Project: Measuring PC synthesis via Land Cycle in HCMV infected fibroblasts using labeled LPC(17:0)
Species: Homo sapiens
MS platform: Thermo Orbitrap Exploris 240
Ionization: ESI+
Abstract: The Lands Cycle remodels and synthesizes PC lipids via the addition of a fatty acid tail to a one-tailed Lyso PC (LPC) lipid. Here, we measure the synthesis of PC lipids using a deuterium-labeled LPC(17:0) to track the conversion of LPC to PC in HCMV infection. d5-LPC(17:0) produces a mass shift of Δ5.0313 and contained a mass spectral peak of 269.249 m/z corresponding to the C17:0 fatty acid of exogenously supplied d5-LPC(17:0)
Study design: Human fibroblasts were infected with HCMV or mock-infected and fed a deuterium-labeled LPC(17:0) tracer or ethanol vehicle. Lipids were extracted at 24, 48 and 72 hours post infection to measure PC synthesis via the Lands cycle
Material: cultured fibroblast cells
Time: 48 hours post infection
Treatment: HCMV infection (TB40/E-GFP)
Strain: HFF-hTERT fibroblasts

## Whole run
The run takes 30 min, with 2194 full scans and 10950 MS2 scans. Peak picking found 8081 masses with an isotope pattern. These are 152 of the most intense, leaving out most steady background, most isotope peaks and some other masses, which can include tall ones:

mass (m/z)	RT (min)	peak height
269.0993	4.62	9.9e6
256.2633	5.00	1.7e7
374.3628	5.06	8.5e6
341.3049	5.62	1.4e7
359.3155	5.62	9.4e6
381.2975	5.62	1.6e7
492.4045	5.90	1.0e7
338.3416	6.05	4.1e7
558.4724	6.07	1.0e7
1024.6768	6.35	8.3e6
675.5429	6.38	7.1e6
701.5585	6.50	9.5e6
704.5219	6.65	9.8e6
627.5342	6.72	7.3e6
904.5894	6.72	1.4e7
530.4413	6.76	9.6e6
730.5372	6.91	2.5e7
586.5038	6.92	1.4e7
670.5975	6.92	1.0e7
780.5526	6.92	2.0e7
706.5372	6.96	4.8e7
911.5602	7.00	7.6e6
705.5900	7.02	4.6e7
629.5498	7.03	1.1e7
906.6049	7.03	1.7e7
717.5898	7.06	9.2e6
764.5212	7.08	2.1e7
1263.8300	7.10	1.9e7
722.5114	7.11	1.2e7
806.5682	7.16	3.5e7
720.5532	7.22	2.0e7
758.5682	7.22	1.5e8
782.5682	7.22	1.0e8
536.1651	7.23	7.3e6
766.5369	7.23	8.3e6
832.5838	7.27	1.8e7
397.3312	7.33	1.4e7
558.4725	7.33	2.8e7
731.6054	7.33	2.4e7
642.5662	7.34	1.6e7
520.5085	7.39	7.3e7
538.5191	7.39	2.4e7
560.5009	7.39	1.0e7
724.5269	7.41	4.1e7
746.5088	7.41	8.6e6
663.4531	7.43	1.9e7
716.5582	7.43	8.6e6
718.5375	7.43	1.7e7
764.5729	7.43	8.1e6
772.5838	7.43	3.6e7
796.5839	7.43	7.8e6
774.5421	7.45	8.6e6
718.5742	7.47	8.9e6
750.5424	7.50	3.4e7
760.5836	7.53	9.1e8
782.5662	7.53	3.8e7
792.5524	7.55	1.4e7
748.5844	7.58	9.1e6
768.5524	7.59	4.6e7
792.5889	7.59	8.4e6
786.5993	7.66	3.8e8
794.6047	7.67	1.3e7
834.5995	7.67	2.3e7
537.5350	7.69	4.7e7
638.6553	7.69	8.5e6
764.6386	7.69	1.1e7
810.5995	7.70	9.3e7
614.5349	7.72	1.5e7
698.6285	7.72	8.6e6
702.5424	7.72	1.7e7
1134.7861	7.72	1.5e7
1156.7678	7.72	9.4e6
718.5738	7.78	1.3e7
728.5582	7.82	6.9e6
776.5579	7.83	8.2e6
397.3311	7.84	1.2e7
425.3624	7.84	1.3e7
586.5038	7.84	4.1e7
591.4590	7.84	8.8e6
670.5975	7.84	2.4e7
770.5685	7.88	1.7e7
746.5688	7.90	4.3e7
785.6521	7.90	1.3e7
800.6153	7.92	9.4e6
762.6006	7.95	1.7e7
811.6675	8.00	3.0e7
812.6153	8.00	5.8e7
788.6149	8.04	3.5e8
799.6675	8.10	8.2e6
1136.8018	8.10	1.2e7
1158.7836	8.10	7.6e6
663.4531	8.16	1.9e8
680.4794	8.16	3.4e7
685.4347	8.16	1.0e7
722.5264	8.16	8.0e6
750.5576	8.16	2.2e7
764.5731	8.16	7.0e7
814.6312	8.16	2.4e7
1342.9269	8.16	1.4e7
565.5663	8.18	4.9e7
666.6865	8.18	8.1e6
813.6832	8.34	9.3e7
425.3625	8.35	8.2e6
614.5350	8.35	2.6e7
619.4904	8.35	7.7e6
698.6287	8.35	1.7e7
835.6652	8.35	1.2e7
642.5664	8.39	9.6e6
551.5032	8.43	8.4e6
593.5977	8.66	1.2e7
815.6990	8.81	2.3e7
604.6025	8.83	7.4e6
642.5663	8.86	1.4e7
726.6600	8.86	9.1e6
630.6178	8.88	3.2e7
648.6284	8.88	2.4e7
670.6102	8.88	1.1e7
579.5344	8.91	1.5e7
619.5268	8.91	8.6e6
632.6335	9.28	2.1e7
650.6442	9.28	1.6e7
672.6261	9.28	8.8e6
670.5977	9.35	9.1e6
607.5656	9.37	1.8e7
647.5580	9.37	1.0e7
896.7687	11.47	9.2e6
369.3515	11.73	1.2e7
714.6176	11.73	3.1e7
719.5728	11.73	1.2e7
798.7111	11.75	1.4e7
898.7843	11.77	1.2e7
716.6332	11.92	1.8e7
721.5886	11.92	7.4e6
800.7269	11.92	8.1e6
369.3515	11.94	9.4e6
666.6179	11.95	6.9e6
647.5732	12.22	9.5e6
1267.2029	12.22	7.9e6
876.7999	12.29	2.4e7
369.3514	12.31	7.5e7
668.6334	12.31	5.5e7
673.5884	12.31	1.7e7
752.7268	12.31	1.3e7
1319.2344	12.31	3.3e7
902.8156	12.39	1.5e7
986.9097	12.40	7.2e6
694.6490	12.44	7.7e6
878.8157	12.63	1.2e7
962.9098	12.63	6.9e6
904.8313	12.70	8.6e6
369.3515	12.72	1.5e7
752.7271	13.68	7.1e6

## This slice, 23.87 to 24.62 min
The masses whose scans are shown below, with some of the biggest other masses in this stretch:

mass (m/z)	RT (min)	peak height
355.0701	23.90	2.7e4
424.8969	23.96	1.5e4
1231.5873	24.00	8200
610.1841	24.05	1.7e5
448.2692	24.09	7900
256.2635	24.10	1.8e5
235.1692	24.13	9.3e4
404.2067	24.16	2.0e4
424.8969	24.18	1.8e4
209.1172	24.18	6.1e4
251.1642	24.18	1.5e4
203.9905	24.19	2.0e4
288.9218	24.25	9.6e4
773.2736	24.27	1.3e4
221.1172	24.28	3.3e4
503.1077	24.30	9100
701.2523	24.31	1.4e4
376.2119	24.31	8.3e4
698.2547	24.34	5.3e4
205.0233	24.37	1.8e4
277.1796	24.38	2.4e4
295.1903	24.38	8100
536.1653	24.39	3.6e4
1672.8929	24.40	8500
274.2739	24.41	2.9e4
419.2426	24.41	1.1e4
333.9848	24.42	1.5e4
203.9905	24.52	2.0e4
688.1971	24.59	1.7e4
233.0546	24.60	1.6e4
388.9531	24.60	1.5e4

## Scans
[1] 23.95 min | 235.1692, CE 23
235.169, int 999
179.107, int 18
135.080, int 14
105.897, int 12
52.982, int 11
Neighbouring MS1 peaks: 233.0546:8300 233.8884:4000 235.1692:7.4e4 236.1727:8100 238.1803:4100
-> Composition C15H23O2+; not identified further. (p = 0.98).
Peak assignments:
  m/z 135.080 C9H11O+ (loss of C6H12O)
  m/z 179.107 C11H15O2+ (loss of C4H8)
  m/z 235.169 precursor

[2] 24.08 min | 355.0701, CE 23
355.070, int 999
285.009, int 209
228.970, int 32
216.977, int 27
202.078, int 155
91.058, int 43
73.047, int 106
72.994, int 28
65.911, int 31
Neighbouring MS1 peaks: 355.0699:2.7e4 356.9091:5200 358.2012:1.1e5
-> Reads as siloxane background ion. (p = 0.95)

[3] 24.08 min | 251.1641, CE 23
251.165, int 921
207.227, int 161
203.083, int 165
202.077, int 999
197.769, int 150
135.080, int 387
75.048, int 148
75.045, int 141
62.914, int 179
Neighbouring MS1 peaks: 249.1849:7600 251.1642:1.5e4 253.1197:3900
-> Best ion formula, uncertain: C15H23O3+.

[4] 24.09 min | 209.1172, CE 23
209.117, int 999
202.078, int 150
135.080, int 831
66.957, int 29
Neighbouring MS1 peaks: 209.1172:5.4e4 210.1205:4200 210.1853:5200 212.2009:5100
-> Composition C12H17O3+; not identified further. (p = 0.91).
Peak assignments:
  m/z 135.080 C9H11O+ (loss of C3H6O2)
  m/z 209.117 precursor
Candidates for C12H16O3 [M+H]+, with the chance of each:
  ethyl 2-(4-methoxyphenyl)propanoate, CCOC(=O)C(C)c1ccc(OC)cc1, p=12%
  none of these, p=88%

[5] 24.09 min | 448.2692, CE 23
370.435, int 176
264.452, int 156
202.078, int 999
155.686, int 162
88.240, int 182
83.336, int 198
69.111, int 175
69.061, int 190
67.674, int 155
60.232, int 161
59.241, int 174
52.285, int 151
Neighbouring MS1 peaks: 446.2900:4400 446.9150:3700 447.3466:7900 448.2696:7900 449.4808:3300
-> Best ion formula, uncertain: C25H38NO6+. Much of the strong signal is not assigned to this ion.

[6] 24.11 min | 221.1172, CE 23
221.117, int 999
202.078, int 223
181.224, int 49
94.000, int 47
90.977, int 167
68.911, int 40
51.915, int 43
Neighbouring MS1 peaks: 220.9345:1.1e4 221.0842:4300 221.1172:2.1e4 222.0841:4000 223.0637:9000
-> Best ion formula, uncertain: C13H17O3+. May be an in-source fragment.

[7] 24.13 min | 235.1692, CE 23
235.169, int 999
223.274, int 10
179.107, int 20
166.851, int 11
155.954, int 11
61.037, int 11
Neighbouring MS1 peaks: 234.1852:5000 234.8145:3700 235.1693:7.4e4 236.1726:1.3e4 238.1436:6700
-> Best ion formula, uncertain: C15H23O2+.

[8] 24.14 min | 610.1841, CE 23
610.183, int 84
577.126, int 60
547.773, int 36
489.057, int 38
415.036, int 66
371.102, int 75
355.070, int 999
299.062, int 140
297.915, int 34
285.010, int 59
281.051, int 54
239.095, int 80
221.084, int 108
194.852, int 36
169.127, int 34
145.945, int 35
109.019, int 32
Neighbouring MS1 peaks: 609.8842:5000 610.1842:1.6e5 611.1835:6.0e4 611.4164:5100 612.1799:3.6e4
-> Reads as siloxane background ion. (p = 0.95)

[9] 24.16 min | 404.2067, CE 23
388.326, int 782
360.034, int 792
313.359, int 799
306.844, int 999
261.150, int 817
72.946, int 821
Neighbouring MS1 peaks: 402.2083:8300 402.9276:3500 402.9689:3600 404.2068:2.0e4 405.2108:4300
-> Best ion formula, uncertain: C22H30NO6+. This scan alone may not settle the call. Much of the strong signal is not assigned to this ion.

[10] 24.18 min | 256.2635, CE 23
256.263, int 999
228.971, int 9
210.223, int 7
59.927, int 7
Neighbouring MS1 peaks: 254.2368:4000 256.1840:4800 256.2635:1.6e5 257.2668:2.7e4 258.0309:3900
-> Best ion formula, uncertain: C16H34NO+. Another ion of the same compound would help confirm this.

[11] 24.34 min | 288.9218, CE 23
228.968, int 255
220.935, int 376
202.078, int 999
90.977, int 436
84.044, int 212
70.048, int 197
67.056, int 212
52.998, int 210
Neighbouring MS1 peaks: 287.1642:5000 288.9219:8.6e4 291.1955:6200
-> Reads as inorganic or metal-containing ion. (p = 0.80)

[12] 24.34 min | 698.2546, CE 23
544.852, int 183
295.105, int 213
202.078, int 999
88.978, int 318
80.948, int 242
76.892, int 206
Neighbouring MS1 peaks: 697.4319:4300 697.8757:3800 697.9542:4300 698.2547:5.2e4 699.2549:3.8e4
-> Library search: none. Candidate ion formulas, none certain: C32H45NO14P+ 0.21.

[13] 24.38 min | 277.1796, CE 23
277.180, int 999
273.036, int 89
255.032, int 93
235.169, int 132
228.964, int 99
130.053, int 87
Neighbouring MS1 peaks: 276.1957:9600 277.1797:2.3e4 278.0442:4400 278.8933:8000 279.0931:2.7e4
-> Best ion formula, uncertain: C17H25O3+.

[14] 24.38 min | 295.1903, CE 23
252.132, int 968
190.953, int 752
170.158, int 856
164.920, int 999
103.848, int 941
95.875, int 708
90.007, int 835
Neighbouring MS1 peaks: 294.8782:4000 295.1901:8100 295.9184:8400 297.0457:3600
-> Best ion formula, uncertain: C17H27O4+. Another ion of the same compound would help confirm this. Much of the strong signal is not assigned to this ion.

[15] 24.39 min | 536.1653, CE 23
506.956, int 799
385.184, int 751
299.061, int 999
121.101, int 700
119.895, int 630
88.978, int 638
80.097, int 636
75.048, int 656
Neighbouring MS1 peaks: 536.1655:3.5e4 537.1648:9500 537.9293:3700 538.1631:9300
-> Reads as siloxane background ion. This scan alone may not settle the call. (p = 0.93)

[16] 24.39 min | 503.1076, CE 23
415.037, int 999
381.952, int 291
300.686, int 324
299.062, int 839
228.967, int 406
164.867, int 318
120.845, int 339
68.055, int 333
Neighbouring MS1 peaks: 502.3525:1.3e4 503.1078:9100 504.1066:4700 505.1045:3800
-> Reads as siloxane background ion. This scan alone may not settle the call. (p = 0.93)

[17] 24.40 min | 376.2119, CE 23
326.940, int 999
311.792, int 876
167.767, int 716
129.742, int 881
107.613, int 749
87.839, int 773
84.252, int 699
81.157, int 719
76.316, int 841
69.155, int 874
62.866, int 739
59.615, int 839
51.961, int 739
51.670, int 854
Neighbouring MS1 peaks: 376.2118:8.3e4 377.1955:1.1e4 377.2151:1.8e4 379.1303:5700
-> Best ion formula, uncertain: C21H30NO5+. Another ion of the same compound would help confirm this. Much of the strong signal is not assigned to this ion.

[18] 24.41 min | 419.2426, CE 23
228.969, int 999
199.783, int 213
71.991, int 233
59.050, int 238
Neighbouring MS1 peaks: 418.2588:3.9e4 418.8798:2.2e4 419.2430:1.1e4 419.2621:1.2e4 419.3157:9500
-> Best ion formula, uncertain: C24H35O6+. Another ion of the same compound would help confirm this. Much of the strong signal is not assigned to this ion. The spectrum may be mixed.

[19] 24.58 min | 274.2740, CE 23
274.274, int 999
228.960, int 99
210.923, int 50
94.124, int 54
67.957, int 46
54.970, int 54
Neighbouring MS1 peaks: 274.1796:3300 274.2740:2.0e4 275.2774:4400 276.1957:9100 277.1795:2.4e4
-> Best ion formula, uncertain: C16H36NO2+.

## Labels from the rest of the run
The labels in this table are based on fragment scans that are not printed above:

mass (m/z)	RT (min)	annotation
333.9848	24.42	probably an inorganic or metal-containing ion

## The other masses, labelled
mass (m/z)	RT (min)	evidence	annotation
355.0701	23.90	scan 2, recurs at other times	probably a siloxane background ion (perhaps background, or a peak's tail)
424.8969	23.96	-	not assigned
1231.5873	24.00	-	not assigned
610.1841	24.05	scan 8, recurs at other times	probably a siloxane background ion (perhaps background, or a peak's tail)
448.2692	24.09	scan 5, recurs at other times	tentatively C25H38NO6+ (the spectrum may be mixed) (perhaps background, or a peak's tail)
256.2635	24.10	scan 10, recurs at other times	tentatively C16H34NO+ (perhaps background, or a peak's tail)
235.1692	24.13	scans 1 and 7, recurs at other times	C15H23O2+ (perhaps background, or a peak's tail)
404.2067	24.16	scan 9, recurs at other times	tentatively C22H30NO6+ (the spectrum may be mixed) (perhaps background, or a peak's tail)
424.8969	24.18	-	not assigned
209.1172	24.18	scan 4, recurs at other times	C12H17O3+ (perhaps background, or a peak's tail)
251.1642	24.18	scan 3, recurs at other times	tentatively C15H23O3+ (perhaps background, or a peak's tail)
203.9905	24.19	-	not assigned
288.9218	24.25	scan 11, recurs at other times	probably an inorganic or metal-containing ion (perhaps background, or a peak's tail)
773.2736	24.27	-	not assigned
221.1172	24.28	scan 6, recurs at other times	tentatively C13H17O3+ (perhaps background, or a peak's tail)
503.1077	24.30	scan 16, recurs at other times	probably a siloxane background ion (perhaps background, or a peak's tail)
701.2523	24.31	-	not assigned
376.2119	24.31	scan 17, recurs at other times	tentatively C21H30NO5+ (the spectrum may be mixed) (perhaps background, or a peak's tail)
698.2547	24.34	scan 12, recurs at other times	not assigned (perhaps background, or a peak's tail)
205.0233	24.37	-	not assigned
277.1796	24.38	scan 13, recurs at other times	tentatively C17H25O3+ (perhaps background, or a peak's tail)
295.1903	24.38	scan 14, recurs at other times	tentatively C17H27O4+ (the spectrum may be mixed) (perhaps background, or a peak's tail)
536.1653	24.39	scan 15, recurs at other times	probably a siloxane background ion (perhaps background, or a peak's tail)
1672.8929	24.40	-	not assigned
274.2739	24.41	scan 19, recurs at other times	tentatively C16H36NO2+ (perhaps background, or a peak's tail)
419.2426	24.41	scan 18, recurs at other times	tentatively C24H35O6+ (the spectrum may be mixed) (perhaps background, or a peak's tail)
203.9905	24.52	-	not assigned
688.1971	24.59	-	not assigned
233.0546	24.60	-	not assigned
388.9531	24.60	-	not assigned